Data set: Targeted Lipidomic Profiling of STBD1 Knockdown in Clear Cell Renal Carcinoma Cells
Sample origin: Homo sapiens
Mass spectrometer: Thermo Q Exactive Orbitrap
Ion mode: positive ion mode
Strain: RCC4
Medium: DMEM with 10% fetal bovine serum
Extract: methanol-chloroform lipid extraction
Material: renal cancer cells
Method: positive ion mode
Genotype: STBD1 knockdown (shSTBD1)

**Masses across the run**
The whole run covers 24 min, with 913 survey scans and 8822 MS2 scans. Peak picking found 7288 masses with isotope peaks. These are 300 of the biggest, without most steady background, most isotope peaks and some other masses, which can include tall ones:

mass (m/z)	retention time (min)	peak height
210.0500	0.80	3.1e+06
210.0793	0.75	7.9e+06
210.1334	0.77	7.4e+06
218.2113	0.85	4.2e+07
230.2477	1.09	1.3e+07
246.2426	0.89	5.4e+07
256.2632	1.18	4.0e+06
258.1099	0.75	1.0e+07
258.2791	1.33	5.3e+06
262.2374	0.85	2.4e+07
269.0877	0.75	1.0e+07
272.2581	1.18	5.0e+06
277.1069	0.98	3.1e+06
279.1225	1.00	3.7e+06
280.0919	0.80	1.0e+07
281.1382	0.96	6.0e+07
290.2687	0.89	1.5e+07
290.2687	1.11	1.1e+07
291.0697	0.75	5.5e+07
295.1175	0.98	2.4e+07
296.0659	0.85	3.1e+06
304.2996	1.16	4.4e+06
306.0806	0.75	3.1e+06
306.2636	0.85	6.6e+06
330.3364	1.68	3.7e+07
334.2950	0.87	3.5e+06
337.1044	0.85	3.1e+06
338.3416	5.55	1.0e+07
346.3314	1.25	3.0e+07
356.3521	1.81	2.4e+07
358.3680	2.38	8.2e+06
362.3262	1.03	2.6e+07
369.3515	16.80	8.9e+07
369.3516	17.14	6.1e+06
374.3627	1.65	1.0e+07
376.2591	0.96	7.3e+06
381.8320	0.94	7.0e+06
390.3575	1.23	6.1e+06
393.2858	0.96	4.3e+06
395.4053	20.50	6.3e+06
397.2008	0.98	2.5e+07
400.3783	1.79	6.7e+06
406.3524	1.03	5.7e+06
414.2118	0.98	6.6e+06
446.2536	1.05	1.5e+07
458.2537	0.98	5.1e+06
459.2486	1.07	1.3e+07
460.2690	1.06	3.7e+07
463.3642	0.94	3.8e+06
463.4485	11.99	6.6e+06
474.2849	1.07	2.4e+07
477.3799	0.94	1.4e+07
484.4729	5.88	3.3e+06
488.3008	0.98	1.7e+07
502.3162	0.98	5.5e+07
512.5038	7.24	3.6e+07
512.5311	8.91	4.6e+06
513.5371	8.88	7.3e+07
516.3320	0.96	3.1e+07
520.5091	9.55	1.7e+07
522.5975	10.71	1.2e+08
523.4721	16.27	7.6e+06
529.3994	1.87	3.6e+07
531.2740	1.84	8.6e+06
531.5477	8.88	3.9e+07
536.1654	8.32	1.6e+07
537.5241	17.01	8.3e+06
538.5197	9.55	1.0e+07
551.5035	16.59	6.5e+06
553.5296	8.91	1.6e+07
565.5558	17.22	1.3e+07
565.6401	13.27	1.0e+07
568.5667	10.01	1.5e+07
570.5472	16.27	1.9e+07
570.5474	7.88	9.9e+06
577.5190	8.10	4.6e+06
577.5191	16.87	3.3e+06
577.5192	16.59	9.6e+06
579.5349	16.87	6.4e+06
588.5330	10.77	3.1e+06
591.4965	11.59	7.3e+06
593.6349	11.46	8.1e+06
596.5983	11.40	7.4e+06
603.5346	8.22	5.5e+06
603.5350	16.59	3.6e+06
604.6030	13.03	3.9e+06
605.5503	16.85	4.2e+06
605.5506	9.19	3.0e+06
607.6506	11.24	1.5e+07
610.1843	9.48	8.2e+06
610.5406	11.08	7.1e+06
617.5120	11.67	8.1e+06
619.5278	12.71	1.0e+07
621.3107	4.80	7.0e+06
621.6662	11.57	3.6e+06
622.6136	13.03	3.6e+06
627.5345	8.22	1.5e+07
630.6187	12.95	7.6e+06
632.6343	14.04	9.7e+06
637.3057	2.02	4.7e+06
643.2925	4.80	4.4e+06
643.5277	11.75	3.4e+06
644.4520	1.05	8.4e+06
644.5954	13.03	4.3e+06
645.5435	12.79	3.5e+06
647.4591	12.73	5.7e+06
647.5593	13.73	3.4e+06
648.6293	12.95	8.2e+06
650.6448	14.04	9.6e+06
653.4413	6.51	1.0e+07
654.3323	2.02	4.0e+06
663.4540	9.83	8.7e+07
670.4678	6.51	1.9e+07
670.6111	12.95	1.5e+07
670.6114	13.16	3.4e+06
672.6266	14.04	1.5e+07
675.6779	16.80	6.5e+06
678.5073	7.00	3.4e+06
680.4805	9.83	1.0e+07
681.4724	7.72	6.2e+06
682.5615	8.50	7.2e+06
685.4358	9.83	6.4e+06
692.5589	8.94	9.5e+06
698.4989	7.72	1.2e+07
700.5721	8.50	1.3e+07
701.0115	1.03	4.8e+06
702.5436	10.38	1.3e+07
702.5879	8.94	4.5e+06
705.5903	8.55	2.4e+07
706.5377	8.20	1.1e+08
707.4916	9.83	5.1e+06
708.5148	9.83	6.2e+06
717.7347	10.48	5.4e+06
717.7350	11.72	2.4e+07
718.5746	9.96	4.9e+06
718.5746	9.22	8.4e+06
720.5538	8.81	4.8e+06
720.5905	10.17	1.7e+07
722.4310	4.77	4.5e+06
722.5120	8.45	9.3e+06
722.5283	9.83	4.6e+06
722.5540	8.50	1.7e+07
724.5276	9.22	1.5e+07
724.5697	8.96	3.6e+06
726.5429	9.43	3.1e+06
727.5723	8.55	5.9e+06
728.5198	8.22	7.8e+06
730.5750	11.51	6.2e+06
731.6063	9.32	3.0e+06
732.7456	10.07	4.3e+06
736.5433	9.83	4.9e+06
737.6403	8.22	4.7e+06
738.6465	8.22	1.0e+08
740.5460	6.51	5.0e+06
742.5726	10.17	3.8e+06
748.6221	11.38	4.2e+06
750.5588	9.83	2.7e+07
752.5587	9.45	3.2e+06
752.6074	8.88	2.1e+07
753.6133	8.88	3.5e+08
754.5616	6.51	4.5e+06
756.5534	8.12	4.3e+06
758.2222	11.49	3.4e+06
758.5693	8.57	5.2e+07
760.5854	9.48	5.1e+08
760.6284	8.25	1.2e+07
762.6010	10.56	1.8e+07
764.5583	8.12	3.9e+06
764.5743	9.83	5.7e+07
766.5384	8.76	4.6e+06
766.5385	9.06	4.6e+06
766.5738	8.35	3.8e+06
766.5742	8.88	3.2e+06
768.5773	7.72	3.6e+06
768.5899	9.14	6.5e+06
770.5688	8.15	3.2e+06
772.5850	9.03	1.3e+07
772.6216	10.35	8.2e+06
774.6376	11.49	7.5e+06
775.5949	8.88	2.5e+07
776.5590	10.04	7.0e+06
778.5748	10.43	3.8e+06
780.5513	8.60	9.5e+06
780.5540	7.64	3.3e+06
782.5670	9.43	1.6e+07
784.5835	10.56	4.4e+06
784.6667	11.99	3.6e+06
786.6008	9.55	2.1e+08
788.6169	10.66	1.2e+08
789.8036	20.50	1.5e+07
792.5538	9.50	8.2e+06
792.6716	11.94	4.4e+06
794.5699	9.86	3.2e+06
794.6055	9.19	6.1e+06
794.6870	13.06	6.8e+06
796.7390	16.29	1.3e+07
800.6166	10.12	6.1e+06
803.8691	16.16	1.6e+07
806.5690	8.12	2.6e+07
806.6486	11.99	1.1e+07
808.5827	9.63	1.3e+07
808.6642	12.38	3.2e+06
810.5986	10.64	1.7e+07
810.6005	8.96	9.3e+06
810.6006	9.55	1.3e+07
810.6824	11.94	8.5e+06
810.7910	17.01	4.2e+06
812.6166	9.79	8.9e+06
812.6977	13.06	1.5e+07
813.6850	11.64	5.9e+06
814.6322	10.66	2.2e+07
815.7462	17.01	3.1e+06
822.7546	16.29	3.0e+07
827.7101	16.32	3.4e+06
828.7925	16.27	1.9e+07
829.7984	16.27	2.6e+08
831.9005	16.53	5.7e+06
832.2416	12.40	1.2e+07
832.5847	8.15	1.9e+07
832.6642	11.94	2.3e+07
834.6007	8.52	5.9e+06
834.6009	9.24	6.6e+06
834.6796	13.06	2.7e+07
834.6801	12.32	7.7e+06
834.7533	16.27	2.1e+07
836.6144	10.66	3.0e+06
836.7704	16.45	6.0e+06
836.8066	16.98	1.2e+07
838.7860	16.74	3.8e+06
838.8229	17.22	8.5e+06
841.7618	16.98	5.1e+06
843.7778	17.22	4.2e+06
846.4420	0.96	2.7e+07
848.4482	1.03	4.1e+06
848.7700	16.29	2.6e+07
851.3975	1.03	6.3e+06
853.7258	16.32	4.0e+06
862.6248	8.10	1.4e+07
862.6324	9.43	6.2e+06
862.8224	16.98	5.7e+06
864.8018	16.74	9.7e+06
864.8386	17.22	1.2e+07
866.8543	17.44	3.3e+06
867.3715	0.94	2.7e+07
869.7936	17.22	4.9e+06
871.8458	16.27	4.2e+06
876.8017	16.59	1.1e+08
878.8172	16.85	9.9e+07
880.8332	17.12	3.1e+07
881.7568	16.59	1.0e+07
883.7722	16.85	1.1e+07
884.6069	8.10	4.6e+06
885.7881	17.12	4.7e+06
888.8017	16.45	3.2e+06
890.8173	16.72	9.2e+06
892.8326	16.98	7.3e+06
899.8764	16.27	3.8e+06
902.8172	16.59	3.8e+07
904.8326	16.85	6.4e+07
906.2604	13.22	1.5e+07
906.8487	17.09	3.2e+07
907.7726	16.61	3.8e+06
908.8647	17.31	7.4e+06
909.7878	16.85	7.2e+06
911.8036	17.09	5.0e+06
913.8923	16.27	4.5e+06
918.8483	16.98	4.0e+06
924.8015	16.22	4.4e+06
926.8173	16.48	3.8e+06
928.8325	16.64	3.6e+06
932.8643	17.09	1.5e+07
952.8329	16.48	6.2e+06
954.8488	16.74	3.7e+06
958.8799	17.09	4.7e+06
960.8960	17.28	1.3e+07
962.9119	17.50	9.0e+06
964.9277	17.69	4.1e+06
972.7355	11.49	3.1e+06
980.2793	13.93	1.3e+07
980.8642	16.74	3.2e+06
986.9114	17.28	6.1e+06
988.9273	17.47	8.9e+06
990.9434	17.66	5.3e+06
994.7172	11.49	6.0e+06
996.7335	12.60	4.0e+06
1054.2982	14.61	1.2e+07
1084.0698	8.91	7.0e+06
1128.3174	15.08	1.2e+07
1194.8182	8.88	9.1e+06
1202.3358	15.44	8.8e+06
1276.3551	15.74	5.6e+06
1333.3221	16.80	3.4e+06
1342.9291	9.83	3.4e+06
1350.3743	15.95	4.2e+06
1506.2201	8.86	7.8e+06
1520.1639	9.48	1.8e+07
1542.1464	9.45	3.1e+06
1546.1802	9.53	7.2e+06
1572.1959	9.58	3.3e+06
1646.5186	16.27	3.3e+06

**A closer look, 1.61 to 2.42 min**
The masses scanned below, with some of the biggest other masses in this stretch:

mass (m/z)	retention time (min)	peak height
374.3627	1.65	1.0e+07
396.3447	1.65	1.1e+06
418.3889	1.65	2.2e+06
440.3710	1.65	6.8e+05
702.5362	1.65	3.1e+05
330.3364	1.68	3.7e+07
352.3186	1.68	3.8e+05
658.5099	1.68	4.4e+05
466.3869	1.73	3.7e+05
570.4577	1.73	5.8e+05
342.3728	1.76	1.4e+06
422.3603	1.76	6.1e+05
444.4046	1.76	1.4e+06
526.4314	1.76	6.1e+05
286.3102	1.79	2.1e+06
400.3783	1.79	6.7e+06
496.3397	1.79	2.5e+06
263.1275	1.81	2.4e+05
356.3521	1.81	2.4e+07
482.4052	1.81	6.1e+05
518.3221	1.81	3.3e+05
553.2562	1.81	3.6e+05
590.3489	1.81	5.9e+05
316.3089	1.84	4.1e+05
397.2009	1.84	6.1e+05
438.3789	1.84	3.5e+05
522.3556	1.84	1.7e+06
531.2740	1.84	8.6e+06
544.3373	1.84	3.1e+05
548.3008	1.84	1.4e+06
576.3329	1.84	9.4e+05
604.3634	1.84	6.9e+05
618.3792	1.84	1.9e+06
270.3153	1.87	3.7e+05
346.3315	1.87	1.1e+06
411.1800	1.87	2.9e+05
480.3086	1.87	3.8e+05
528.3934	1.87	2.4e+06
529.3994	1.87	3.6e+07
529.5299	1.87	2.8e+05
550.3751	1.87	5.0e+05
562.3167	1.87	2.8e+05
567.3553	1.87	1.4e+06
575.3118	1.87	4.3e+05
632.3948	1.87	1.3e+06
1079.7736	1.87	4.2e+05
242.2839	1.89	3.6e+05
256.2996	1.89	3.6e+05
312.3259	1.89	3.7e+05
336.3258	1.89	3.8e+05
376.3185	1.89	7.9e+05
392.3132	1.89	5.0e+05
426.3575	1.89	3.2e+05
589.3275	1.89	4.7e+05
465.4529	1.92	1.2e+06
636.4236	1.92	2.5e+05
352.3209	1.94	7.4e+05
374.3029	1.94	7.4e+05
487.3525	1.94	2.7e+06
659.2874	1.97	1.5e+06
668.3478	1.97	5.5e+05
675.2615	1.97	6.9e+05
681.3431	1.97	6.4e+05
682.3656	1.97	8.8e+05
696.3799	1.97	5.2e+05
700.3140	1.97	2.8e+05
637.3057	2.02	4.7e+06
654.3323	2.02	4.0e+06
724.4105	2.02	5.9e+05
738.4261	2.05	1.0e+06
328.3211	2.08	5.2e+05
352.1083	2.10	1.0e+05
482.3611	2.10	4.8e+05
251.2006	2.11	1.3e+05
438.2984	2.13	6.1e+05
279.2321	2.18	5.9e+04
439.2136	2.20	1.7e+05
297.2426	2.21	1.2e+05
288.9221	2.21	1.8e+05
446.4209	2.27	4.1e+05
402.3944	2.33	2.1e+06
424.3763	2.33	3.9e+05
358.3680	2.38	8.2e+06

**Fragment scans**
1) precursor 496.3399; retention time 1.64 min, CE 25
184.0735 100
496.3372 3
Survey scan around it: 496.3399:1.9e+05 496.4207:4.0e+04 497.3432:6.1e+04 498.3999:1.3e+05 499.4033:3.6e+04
Composition C24H51NO7P+; not identified further. Confidence 1.00. Class: Glycerophospholipids.
Assigned peaks:
- m/z 184.0735 C5H15NO4P+
- m/z 496.3372 C24H51NO7P+ precursor

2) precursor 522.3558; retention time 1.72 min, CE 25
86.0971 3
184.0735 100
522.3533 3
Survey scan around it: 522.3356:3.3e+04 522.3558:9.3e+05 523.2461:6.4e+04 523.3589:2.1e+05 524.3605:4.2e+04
Composition C26H53NO7P+; not identified further. Confidence 1.00. Class: Glycerophospholipids.
Assigned peaks:
- m/z 184.0735 C5H15NO4P+
- m/z 522.3533 C26H53NO7P+ precursor

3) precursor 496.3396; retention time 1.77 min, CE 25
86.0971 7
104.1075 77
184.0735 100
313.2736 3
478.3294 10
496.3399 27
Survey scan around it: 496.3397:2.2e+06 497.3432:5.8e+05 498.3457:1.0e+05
[M+H]+ of LPC 16:0, C24H50NO7P (rule-based lipid annotation).
Assigned peaks:
- m/z 86.0971 C5H12N+
- m/z 104.1075 C5H14NO+
- m/z 184.0735 C5H15NO4P+
- m/z 496.3399 C24H51NO7P+ precursor

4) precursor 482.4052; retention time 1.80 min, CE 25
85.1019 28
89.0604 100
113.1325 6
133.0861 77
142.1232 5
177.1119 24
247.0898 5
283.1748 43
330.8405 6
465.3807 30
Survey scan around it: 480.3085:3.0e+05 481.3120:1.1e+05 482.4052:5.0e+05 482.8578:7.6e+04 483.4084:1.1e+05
Likely formula C25H52O7 ([M+NH4]+, ion C25H56NO7+). Confidence 0.90.
Possible structures for C25H52O7 [M+NH4]+ (probability):
- 0.28 CCCCCCCCCCCCCOCCOCCOCCOCCOCCOCCO
- 0.06 CCCCCCCCCCCC(C)OCCOCCOCCOCCOCCOCCO (in silico)
- 0.66 none of these
Assigned peaks:
- m/z 85.1019 C6H13+
- m/z 113.1325 C8H17+
- m/z 465.3807 C25H53O7+ loss of NH3

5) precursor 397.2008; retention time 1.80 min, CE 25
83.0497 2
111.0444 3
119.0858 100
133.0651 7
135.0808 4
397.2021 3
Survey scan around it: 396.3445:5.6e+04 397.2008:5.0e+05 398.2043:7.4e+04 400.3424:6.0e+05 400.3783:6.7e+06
Composition C24H29O5+; not identified further. Confidence 0.96.
Possible structures for C24H30O6 [M+H-H2O]+ (probability):
- 0.21 Dimethyldibenzylidene sorbitol, Cc1ccc(C2OC3COC(c4ccc(C)c(C)c4)OC3C(C(O)CO)O2)cc1C
- 0.07 Cc1ccc(C)c(C2OC3COC(c4cc(C)ccc4C)OC3C(C(O)CO)O2)c1
- 0.72 none of these
Assigned peaks:
- m/z 119.0858 C9H11+
- m/z 133.0651 C9H9O+
- m/z 397.2021 C24H29O5+ precursor

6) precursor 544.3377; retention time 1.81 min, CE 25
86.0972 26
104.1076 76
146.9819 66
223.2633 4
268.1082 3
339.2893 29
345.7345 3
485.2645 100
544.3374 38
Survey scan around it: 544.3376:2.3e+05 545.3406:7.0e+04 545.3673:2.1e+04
LPC 18:1, C26H52NO7P, [M+Na]+ (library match).
Assigned peaks:
- m/z 86.0972 C5H12N+
- m/z 104.1076 C5H14NO+
- m/z 146.9819 C2H5NaO4P+
- m/z 339.2893 C19H40NaO3+
- m/z 485.2645 C23H43NaO7P+ loss of C3H9N
- m/z 544.3374 C26H52NNaO7P+ precursor

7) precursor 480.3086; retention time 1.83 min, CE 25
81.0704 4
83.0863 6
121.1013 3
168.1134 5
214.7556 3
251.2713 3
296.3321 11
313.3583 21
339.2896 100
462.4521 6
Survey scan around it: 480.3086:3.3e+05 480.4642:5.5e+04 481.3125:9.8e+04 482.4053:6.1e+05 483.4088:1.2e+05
Lipid: LPE 18:1 (C23H46NO7P, [M+H]+).
Assigned peaks:
- m/z 83.0863 C6H11+
- m/z 296.3321 C20H42N+ loss of C3H5O7P

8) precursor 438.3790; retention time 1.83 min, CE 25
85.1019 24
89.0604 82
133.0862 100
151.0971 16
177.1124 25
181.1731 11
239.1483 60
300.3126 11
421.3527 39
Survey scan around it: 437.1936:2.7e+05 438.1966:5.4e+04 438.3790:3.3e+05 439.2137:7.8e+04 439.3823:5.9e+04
Likely formula C23H48O6 ([M+NH4]+, ion C23H52NO6+). Confidence 0.97.
Assigned peaks:
- m/z 85.1019 C6H13+
- m/z 151.0971 C6H15O4+

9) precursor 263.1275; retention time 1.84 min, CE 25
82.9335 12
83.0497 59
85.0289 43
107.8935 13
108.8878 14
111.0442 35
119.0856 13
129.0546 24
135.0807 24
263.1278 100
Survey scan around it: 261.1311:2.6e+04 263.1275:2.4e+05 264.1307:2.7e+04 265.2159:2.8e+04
Composition C15H19O4+; not identified further. Confidence 0.99.
Assigned peaks:
- m/z 83.0497 C5H7O+ loss of C10H12O3
- m/z 85.0289 C4H5O2+ loss of C11H14O2
- m/z 111.0442 C6H7O2+ loss of C9H12O2
- m/z 119.0856 C9H11+ loss of C6H8O4
- m/z 129.0546 C6H9O3+ loss of C9H10O
- m/z 135.0807 C9H11O+ loss of C6H8O3
- m/z 263.1278 C15H19O4+ precursor

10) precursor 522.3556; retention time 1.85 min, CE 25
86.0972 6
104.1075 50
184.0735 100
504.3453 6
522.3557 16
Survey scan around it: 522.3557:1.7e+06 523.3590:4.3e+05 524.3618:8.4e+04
Appears at about the same time as scan 6, and the two masses fit one molecule, C26H52NO7P, as [M+Na]+ there and [M+H]+ here. Fragments are those of a lysophosphatidylcholine. Mass fits LPC 18:1, C26H52NO7P, as [M+H]+.
Assigned peaks:
- m/z 86.0972 C5H12N+
- m/z 104.1075 C5H14NO+
- m/z 184.0735 C5H15NO4P+
- m/z 522.3557 C26H53NO7P+ precursor

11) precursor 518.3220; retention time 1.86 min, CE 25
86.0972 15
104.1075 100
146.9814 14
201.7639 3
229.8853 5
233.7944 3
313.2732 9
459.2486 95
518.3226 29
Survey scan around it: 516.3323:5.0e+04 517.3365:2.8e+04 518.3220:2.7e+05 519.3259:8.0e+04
Comes out with scan 3, and together they fit one molecule, C24H50NO7P, as [M+H]+ there and [M+Na]+ here. Lipid LPC 16:0 (C24H50NO7P, [M+Na]+), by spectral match. The spectrum gives chain length, not branching or attachment site.
Assigned peaks:
- m/z 86.0972 C5H12N+
- m/z 104.1075 C5H14NO+
- m/z 518.3226 C24H50NNaO7P+ precursor

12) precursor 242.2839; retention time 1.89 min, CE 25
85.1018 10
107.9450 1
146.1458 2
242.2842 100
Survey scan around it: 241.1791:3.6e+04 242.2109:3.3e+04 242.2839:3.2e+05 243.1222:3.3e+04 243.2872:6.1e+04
Composition C16H36N+; not identified further. Confidence 0.97.
Assigned peaks:
- m/z 85.1018 C6H13+ loss of C10H23N
- m/z 242.2842 C16H36N+ precursor

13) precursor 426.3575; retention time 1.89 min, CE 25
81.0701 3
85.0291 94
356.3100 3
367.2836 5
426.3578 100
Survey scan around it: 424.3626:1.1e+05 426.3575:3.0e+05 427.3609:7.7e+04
Composition C25H48NO4+; not identified further. Confidence 0.97.
Assigned peaks:
- m/z 85.0291 C4H5O2+
- m/z 426.3578 C25H48NO4+ precursor

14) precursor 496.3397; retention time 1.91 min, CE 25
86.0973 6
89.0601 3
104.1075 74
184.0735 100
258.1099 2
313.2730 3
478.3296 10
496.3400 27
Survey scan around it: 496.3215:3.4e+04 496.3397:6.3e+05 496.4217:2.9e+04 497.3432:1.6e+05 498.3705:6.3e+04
Lipid: LPC 16:0 (C24H50NO7P, [M+H]+).
Assigned peaks:
- m/z 86.0973 C5H12N+
- m/z 104.1075 C5H14NO+
- m/z 184.0735 C5H15NO4P+
- m/z 496.3400 C24H51NO7P+ precursor

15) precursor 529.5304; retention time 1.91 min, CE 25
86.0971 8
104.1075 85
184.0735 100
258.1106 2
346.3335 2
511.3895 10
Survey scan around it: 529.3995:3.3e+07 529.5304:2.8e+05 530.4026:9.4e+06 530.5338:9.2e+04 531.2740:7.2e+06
Small ions: 104.1075 C5H14NO+, 86.0971 C5H12N+. The spectrum may be mixed.

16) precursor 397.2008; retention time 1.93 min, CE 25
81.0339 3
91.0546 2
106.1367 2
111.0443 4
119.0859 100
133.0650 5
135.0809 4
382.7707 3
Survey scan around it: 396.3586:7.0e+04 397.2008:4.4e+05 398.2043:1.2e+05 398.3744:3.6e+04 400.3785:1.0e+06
Composition C24H29O5+; not identified further. Confidence 0.96.
Assigned peaks:
- m/z 119.0859 C9H11+
- m/z 133.0650 C9H9O+

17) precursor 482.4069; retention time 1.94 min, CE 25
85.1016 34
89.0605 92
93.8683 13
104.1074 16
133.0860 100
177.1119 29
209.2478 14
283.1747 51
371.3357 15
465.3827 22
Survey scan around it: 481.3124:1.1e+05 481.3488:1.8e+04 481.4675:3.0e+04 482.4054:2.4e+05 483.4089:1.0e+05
Likely formula C25H52O7 ([M+NH4]+, ion C25H56NO7+). Confidence 0.95.
Assigned peaks:
- m/z 85.1016 C6H13+

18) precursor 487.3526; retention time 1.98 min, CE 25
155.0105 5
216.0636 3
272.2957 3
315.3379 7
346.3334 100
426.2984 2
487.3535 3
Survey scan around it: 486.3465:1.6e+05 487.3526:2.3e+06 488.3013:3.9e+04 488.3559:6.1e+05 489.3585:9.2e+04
C29H47N2O4+ fits the precursor's mass; [M+H]+ of C29H46N2O4. Structure not assigned.

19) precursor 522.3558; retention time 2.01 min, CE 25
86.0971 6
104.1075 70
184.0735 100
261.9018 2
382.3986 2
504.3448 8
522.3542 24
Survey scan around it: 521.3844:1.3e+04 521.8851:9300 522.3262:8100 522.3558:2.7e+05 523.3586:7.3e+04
Elutes with scan 6, and together they fit one molecule, C26H52NO7P, as [M+Na]+ there and [M+H]+ here. Lipid: LPC 18:1 (C26H52NO7P, [M+H]+). The chain is known only by its carbons and double bonds.
Assigned peaks:
- m/z 86.0971 C5H12N+
- m/z 104.1075 C5H14NO+
- m/z 184.0735 C5H15NO4P+
- m/z 522.3542 C26H53NO7P+ precursor

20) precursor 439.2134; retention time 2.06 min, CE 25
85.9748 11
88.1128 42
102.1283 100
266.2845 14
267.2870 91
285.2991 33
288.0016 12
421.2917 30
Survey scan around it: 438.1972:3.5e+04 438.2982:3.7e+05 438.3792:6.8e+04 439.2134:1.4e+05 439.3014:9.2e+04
Small ions: 102.1283 C6H16N+, 88.1128 C5H14N+.

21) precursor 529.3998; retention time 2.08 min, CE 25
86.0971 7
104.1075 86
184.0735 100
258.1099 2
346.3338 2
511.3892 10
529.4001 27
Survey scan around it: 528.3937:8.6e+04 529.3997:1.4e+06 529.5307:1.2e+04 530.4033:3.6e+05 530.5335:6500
Precursor ion composition C32H53N2O4+; no structure assigned.
Assigned peaks:
- m/z 86.0971 C5H12N+
- m/z 104.1075 C5H14NO+
- m/z 529.4001 C32H53N2O4+ precursor

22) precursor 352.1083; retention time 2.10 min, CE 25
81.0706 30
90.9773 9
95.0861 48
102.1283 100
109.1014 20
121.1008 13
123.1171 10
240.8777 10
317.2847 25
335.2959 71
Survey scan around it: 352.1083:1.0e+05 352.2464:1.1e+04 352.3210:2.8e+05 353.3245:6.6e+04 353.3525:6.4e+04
Small ions: 123.1171 C9H15+, 109.1014 C8H13+, 102.1283 C6H16N+, 95.0861 C7H11+, 81.0706 C6H9+. The spectrum may be mixed.

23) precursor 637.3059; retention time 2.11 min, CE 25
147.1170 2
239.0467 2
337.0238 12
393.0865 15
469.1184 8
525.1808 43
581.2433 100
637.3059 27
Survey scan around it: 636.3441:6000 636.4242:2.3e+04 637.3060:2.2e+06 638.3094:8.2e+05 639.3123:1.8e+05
Best ion formula, uncertain: C33H51O8P2+. Another ion of the same compound would help confirm this.

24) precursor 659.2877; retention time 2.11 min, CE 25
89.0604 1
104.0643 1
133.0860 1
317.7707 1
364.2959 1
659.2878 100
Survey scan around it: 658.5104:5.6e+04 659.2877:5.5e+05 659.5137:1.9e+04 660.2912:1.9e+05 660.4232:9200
Appears at about the same time as scan 23, and the two masses fit one molecule, C33H50O8P2, as [M+H]+ there and [M+Na]+ here. [M+Na]+ of C33H50O8P2; best candidate, uncertain: CC(C)(C)c1ccc(OP2(=O)OCC3(CO2)COP(=O)(Oc2ccc(C(C)(C)C)cc2C(C)(C)C)OC3)c(C(C)(C)C)c1. Another ion of the same compound would help confirm this. Confidence 0.58.

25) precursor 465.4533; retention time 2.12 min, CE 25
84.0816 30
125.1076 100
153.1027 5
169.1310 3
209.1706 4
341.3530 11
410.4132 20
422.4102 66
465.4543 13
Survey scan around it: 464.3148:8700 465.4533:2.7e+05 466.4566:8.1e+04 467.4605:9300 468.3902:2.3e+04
Small ions: 125.1076 C7H13N2+, 84.0816 C5H10N+.

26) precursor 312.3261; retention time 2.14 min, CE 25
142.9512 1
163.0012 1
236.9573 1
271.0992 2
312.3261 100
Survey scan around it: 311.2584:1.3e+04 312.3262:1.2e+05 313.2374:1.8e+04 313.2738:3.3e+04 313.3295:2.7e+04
Best ion formula, uncertain: C20H42NO+. This scan alone may not settle the call.

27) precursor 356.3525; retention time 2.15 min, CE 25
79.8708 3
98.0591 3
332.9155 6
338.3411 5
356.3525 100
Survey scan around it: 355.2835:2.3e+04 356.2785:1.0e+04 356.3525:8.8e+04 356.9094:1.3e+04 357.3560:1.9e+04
Best ion formula, uncertain: C22H46NO2+.

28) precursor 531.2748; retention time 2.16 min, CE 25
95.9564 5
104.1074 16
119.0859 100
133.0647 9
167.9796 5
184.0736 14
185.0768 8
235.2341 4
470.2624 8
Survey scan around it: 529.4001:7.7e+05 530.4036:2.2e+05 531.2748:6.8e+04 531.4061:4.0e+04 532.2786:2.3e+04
Small ions: 119.0859 C9H11+, 104.1074 C5H14NO+.

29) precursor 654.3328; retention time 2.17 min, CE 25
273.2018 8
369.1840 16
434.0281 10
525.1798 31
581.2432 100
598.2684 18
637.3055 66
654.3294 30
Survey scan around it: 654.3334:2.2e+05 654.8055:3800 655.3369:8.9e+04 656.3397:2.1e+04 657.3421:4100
Elutes with scan 24, and together they fit one molecule, C33H50O8P2, as [M+Na]+ there and [M+NH4]+ here. That would make the ion C33H54NO8P2+.

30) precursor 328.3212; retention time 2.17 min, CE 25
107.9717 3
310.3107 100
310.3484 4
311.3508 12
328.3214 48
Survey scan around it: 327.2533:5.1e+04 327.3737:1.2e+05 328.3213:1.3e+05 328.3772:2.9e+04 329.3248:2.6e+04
Composition C20H42NO2+; not identified further.

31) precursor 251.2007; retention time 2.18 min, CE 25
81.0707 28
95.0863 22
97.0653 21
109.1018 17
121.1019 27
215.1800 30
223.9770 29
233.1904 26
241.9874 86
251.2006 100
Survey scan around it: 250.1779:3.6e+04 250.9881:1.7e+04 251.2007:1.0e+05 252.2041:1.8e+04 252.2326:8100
Composition C16H27O2+; not identified further. Confidence 0.91.
Assigned peaks:
- m/z 81.0707 C6H9+ loss of C10H18O2
- m/z 95.0863 C7H11+ loss of C9H16O2
- m/z 97.0653 C6H9O+ loss of C10H18O
- m/z 109.1018 C8H13+ loss of C8H14O2
- m/z 121.1019 C9H13+ loss of C7H14O2
- m/z 215.1800 C16H23+ loss of 2 H2O
- m/z 233.1904 C16H25O+ loss of H2O
- m/z 251.2006 C16H27O2+ precursor

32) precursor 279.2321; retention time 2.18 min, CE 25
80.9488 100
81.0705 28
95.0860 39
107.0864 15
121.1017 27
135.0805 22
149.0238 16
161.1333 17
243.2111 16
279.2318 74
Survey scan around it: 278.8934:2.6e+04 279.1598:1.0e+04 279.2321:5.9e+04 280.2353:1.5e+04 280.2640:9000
Composition C18H31O2+; not identified further. Confidence 1.00.
Assigned peaks:
- m/z 81.0705 C6H9+ loss of C12H22O2
- m/z 95.0860 C7H11+ loss of C11H20O2
- m/z 107.0864 C8H11+ loss of C10H20O2
- m/z 121.1017 C9H13+ loss of C9H18O2
- m/z 135.0805 C9H11O+ loss of C9H20O
- m/z 161.1333 C12H17+ loss of C6H14O2
- m/z 243.2111 C18H27+ loss of 2 H2O
- m/z 279.2318 C18H31O2+ precursor

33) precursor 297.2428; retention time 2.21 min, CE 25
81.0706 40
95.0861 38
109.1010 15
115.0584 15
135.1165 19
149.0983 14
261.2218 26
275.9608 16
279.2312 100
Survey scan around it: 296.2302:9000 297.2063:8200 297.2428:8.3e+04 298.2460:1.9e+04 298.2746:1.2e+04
Composition C18H33O3+; not identified further. This scan alone may not settle the call.

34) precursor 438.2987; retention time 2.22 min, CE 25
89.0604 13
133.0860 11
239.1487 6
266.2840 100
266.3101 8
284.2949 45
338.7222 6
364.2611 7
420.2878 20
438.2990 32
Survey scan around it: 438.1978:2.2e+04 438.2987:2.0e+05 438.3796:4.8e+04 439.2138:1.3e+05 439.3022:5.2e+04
Composition C21H45NO6P+; not identified further. This scan alone may not settle the call.

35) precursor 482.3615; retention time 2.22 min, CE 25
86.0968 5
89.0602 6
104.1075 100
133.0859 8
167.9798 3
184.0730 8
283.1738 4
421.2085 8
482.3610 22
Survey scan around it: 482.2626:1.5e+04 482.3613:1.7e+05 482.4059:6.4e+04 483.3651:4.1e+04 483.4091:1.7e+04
A weak lead: LPC O-16:0, C24H52NO6P, [M+H]+. Confidence 0.67.
Assigned peaks:
- m/z 86.0968 C5H12N+
- m/z 104.1075 C5H14NO+
- m/z 482.3610 C24H53NO6P+ precursor

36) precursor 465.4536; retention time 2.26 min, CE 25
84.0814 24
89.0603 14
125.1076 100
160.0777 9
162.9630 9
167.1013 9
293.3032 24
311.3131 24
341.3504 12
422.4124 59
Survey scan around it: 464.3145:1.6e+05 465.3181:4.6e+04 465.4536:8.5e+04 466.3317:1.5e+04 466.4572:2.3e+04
Small ions: 125.1076 C7H13N2+, 89.0603 C4H9O2+, 84.0814 C5H10N+. Ranked ion formulas (unconfirmed): C28H57N4O+, score 0.20.

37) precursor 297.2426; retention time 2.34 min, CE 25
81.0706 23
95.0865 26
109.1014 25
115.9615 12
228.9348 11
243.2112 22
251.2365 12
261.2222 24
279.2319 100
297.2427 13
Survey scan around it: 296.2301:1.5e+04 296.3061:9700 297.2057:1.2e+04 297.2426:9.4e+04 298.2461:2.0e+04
Composition C18H33O3+; not identified further. Confidence 1.00.
Assigned peaks:
- m/z 81.0706 C6H9+
- m/z 95.0865 C7H11+
- m/z 109.1014 C8H13+ loss of C10H20O3
- m/z 243.2112 C18H27+ loss of 3 H2O
- m/z 261.2222 C18H29O+ loss of 2 H2O
- m/z 297.2427 C18H33O3+ precursor

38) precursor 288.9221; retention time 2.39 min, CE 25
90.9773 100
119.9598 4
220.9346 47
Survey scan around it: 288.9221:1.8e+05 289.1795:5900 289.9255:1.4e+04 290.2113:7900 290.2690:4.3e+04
Likely inorganic or metal-containing ion. This scan alone may not settle the call. Confidence 0.78.

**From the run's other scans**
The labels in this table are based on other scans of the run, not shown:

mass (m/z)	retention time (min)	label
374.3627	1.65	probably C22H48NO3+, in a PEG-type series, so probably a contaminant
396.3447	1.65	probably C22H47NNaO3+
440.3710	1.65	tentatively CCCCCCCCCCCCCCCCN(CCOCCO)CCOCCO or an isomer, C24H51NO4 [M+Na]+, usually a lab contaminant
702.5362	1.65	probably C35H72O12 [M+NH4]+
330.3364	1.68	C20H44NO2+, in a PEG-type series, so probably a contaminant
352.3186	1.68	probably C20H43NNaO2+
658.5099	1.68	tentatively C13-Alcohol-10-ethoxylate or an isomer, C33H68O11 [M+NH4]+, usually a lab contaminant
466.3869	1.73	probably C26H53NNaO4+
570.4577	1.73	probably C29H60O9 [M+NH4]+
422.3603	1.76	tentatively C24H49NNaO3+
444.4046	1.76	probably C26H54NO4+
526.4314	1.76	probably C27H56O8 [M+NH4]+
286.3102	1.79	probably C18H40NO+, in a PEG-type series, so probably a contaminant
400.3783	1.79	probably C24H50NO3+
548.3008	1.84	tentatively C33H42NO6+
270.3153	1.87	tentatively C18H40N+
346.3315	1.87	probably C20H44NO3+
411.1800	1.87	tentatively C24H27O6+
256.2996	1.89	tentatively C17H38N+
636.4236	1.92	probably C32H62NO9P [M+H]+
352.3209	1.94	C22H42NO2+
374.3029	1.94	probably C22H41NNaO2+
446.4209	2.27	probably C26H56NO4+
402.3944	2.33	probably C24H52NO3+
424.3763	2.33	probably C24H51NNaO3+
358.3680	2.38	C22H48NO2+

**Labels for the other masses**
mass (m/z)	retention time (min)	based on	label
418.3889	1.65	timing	probably [M+H]+ of the molecule that gives 440.3710 (tentatively CCCCCCCCCCCCCCCCN(CCOCCO)CCOCCO or an isomer), usually a lab contaminant
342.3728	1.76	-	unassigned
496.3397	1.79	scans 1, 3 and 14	LPC 16:0, C24H50NO7P [M+H]+
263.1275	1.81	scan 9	C15H19O4+
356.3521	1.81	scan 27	tentatively C22H46NO2+
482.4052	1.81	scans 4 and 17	probably C25H52O7 [M+NH4]+
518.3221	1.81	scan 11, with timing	probably [M+Na]+ of the molecule that gives 496.3397 (LPC 16:0)
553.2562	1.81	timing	probably [M+Na]+ of the molecule that gives 548.3008 (tentatively C33H38O6)
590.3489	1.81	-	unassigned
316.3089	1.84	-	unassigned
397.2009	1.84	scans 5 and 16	C24H29O5+
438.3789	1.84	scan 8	probably C23H48O6 [M+NH4]+
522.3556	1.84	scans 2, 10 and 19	LPC 18:1, C26H52NO7P [M+H]+
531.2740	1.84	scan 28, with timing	probably [M+H]+ of the molecule that gives 548.3008 (tentatively C33H38O6)
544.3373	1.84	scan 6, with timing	probably [M+Na]+ of the molecule that gives 522.3556 (LPC 18:1)
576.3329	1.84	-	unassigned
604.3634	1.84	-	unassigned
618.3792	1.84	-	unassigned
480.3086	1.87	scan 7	LPE 18:1, C23H46NO7P [M+H]+
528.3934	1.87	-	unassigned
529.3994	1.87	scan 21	C32H53N2O4+, which with 567.3553 and 1079.7736 fits [M+H]+ of C32H52N2O4
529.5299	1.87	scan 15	unassigned
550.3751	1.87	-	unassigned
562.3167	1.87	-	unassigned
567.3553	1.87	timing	probably [M+K]+ of the molecule that gives 529.3994 (C32H52N2O4)
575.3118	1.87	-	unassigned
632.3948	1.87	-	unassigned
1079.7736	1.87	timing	probably [2M+Na]+ of the molecule that gives 529.3994 (C32H52N2O4)
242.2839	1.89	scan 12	C16H36N+, in a PEG-type series, so probably a contaminant
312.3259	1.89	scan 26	tentatively C20H42NO+
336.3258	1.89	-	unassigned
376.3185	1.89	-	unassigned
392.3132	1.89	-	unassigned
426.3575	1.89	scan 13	C25H48NO4+
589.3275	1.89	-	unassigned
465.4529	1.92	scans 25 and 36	unassigned
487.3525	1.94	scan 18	probably C29H46N2O4 [M+H]+
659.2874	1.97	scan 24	tentatively CC(C)(C)c1ccc(OP2(=O)OCC3(CO2)COP(=O)(Oc2ccc(C(C)(C)C)cc2C(C)(C)C)OC3)c(C(C)(C)C)c1, C33H50O8P2 [M+Na]+, usually a lab contaminant
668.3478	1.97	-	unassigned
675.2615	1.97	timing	probably [M+K]+ of the molecule that gives 659.2874 (C33H50O8P2), usually a lab contaminant
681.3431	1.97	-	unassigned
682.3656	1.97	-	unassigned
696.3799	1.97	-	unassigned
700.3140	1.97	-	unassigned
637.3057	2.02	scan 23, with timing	probably [M+H]+ of the molecule that gives 659.2874 (C33H50O8P2), usually a lab contaminant
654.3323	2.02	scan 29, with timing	probably [M+NH4]+ of the molecule that gives 659.2874 (C33H50O8P2), usually a lab contaminant
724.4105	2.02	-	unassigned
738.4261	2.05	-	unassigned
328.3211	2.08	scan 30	probably C20H42NO2+
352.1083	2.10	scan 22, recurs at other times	unassigned (perhaps background, or a peak's tail)
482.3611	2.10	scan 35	tentatively LPC O-16:0, C24H52NO6P [M+H]+
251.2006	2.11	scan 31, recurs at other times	C16H27O2+ (perhaps background, or a peak's tail)
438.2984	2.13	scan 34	probably C21H45NO6P+
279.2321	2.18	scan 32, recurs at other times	C18H31O2+ (perhaps background, or a peak's tail)
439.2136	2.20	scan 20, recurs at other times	unassigned (perhaps background, or a peak's tail)
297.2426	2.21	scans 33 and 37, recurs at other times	probably C18H33O3+ (perhaps background, or a peak's tail)
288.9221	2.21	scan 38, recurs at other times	probably an inorganic or metal-containing ion (perhaps background, or a peak's tail)

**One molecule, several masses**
- At 1.65 min, 2 masses probably come from one molecule, tentatively CCCCCCCCCCCCCCCCN(CCOCCO)CCOCCO or an isomer (C24H51NO4), usually a lab contaminant: 440.3710 [M+Na]+ and 418.3889 [M+H]+.
- At 1.79 min, 2 masses probably come from one molecule, LPC 16:0 (C24H50NO7P): 496.3397 [M+H]+ and 518.3221 [M+Na]+.
- At 1.84 min, 2 masses probably come from one molecule, LPC 18:1 (C26H52NO7P): 522.3556 [M+H]+ and 544.3373 [M+Na]+.
- At 1.84 min, 3 masses probably come from one molecule, C33H38O6: 548.3008 [M+NH4]+, 531.2740 [M+H]+ and 553.2562 [M+Na]+.
- At 1.87 min, 3 masses probably come from one molecule, C32H52N2O4: 529.3994 [M+H]+, 567.3553 [M+K]+ and 1079.7736 [2M+Na]+.
- At 1.97 min, 4 masses probably come from one molecule, tentatively CC(C)(C)c1ccc(OP2(=O)OCC3(CO2)COP(=O)(Oc2ccc(C(C)(C)C)cc2C(C)(C)C)OC3)c(C(C)(C)C)c1 (C33H50O8P2), usually a lab contaminant: 659.2874 [M+Na]+, 637.3057 [M+H]+, 654.3323 [M+NH4]+ and 675.2615 [M+K]+.